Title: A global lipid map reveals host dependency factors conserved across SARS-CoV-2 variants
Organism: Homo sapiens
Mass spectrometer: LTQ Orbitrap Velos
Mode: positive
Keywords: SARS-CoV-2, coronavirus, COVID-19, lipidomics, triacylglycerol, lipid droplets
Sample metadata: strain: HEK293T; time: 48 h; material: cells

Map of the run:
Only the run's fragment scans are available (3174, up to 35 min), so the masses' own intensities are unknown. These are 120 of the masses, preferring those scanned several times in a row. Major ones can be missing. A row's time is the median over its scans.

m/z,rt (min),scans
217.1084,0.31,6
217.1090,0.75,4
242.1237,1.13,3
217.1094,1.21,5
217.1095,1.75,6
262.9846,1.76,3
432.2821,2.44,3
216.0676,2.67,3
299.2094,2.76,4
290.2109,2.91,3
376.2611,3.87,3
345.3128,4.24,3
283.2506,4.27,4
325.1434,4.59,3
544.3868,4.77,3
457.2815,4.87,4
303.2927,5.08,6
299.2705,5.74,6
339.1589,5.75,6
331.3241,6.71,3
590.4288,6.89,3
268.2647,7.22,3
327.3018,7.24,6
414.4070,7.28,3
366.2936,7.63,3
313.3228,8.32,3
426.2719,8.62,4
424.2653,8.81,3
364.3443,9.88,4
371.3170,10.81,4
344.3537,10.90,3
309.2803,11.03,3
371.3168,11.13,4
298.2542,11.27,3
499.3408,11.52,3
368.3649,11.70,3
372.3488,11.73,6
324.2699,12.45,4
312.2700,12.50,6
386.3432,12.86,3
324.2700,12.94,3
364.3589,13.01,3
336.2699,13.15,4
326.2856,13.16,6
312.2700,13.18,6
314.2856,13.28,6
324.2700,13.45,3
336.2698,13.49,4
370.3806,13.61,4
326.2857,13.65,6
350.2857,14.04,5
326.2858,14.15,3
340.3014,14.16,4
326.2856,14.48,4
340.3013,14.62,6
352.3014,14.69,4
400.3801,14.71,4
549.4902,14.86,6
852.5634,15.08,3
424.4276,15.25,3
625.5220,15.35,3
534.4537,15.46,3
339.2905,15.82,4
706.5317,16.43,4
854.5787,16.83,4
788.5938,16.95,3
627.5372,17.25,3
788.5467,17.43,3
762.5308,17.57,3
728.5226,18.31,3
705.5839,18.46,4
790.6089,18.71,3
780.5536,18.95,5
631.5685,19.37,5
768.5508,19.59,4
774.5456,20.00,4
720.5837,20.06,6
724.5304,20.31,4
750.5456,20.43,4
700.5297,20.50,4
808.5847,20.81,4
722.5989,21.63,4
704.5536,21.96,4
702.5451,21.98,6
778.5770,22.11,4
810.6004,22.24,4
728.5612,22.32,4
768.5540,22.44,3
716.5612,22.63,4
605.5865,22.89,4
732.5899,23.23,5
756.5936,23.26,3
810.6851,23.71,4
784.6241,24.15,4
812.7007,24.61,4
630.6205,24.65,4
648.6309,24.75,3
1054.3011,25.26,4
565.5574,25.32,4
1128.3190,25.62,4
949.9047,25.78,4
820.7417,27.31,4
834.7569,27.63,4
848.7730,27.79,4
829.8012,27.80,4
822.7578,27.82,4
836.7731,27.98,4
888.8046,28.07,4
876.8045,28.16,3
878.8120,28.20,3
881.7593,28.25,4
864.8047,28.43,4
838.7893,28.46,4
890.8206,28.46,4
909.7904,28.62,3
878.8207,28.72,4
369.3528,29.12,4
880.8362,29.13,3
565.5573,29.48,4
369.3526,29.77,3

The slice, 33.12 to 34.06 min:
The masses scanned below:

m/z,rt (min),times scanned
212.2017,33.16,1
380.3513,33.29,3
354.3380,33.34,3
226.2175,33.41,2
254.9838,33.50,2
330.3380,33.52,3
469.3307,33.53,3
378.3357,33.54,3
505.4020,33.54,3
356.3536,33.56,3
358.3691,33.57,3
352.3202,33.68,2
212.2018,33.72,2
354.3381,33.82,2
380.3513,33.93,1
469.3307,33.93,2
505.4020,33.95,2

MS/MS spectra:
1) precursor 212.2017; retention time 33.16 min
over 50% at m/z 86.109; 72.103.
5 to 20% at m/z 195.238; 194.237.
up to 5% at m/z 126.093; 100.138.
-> Best ion formula, uncertain: C13H26NO+. A better scan would help confirm this. Confidence 0.72.

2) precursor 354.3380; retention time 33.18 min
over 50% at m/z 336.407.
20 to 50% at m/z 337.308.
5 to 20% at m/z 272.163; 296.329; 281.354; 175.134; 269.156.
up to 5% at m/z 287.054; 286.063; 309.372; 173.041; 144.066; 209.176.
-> Best ion formula, uncertain: C22H44NO2+. Much of the strong signal is not assigned to this ion.

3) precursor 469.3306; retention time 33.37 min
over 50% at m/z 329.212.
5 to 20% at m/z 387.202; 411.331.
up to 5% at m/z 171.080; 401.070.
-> Best ion formula, uncertain: C28H46NaO4+. Confidence 0.61.
Peak assignments: 329.212 C21H29O3+

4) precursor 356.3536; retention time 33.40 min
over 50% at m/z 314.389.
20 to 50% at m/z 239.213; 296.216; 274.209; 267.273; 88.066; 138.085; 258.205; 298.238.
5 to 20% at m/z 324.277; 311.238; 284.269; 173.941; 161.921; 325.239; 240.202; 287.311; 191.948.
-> Best ion formula, uncertain: C22H46NO2+. Much of the strong signal is not assigned to this ion.

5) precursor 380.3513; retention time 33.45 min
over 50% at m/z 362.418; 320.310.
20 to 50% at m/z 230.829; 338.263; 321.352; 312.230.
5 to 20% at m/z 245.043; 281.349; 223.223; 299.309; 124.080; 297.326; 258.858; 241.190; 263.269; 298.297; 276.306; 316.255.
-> Best ion formula, uncertain: C22H47NNaO2+. This ion alone may not settle the call. Much of the strong signal is not assigned to this ion.

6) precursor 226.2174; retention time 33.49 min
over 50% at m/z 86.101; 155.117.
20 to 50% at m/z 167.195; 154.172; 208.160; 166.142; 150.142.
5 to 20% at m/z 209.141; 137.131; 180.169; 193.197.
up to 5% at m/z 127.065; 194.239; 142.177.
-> Best ion formula, uncertain: C14H28NO+. A better scan would help confirm this. Much of the strong signal is not assigned to this ion.

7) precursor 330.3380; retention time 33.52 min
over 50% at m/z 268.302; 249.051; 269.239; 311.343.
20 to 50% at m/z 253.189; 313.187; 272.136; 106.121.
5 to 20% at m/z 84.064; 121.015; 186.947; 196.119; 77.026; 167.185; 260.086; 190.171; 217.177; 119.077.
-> Composition C20H44NO2+; not identified further. Much of the strong signal is not assigned to this ion.

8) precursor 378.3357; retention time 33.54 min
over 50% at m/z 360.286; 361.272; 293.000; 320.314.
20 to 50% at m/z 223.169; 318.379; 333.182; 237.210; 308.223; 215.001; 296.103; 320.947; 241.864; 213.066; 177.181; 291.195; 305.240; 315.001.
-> Best ion formula, uncertain: C22H45NNaO2+. This ion alone may not settle the call. Much of the strong signal is not assigned to this ion.

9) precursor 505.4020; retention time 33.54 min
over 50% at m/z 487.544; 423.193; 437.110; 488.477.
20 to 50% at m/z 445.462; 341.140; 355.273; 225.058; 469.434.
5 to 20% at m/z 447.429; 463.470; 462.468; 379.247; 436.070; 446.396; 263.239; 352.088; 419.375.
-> Best ion formula, uncertain: C30H53N2O4+. A better scan would help confirm this. Much of the strong signal is not assigned to this ion.

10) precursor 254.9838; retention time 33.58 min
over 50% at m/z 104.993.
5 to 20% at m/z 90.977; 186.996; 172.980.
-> Likely salt cluster ion: C5H7O6Na4+. Confidence 0.97.

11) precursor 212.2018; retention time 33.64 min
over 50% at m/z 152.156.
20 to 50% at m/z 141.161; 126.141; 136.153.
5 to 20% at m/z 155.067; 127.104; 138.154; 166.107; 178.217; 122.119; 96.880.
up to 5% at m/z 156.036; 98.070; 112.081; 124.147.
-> Composition C13H26NO+; not identified further. Confidence 0.93.

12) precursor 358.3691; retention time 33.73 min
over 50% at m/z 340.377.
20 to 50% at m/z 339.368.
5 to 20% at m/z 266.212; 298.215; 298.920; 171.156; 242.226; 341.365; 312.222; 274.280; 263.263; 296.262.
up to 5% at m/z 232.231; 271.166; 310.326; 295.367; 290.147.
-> Composition C22H48NO2+; not identified further.

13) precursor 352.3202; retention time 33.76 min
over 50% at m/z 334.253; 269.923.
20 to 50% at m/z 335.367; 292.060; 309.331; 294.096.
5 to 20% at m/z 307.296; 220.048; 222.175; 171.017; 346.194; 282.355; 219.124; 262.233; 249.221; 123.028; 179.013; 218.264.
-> Best ion formula, uncertain: C20H43NNaO2+. This ion alone may not settle the call. Much of the strong signal is not assigned to this ion.

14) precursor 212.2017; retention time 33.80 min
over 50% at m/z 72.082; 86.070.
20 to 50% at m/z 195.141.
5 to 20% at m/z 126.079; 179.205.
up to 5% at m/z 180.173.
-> Best ion formula, uncertain: C13H26NO+. A better scan would help confirm this. Much of the strong signal is not assigned to this ion.

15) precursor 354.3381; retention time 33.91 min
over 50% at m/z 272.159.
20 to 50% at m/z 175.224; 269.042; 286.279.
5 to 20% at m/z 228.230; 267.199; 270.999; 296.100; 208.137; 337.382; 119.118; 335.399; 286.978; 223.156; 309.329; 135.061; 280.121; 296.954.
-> Best ion formula, uncertain: C22H44NO2+. Much of the strong signal is not assigned to this ion.

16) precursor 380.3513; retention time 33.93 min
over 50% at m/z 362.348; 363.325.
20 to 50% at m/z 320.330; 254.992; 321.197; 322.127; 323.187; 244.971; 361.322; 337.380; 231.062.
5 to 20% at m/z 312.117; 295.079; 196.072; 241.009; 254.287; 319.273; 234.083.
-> Composition C22H47NNaO2+; not identified further. This ion alone may not settle the call. Much of the strong signal is not assigned to this ion.

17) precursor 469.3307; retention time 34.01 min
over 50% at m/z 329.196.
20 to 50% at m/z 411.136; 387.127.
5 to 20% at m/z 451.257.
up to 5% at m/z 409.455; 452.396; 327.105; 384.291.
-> Best ion formula, uncertain: C28H46NaO4+. A better scan would help confirm this. Much of the strong signal is not assigned to this ion.

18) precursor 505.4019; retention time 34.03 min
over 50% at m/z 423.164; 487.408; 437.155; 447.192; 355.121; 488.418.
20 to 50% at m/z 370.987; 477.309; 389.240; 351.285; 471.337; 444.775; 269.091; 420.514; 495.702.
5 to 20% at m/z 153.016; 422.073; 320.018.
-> Best ion formula, uncertain: C30H53N2O4+. A better scan would help confirm this. Much of the strong signal is not assigned to this ion.

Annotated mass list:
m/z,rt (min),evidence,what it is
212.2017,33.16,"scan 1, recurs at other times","tentatively C13H26NO+ (perhaps background, or a peak's tail)"
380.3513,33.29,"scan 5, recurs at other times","tentatively C22H47NNaO2+ (the spectrum may be mixed) (perhaps background, or a peak's tail)"
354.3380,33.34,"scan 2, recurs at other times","tentatively C22H44NO2+ (the spectrum may be mixed) (perhaps background, or a peak's tail)"
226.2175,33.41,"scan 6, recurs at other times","tentatively C14H28NO+ (the spectrum may be mixed) (perhaps background, or a peak's tail)"
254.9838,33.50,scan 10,probably a salt cluster ion
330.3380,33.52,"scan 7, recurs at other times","probably C20H44NO2+ (the spectrum may be mixed) (perhaps background, or a peak's tail)"
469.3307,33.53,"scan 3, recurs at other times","tentatively C28H46NaO4+ (perhaps background, or a peak's tail)"
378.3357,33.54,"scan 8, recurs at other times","tentatively C22H45NNaO2+ (the spectrum may be mixed) (perhaps background, or a peak's tail)"
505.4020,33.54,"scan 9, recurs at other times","tentatively C30H53N2O4+ (the spectrum may be mixed) (perhaps background, or a peak's tail)"
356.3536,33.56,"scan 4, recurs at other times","tentatively C22H46NO2+ (the spectrum may be mixed) (perhaps background, or a peak's tail)"
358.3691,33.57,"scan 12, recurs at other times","probably C22H48NO2+ (perhaps background, or a peak's tail)"
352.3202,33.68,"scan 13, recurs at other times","tentatively C20H43NNaO2+ (the spectrum may be mixed) (perhaps background, or a peak's tail)"
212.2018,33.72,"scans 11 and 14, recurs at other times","C13H26NO+ (perhaps background, or a peak's tail)"
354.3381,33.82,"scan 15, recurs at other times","tentatively C22H44NO2+ (the spectrum may be mixed) (perhaps background, or a peak's tail)"
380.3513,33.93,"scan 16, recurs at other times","probably C22H47NNaO2+ (the spectrum may be mixed) (perhaps background, or a peak's tail)"
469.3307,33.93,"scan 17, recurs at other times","tentatively C28H46NaO4+ (the spectrum may be mixed) (perhaps background, or a peak's tail)"
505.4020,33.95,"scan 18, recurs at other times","tentatively C30H53N2O4+ (the spectrum may be mixed) (perhaps background, or a peak's tail)"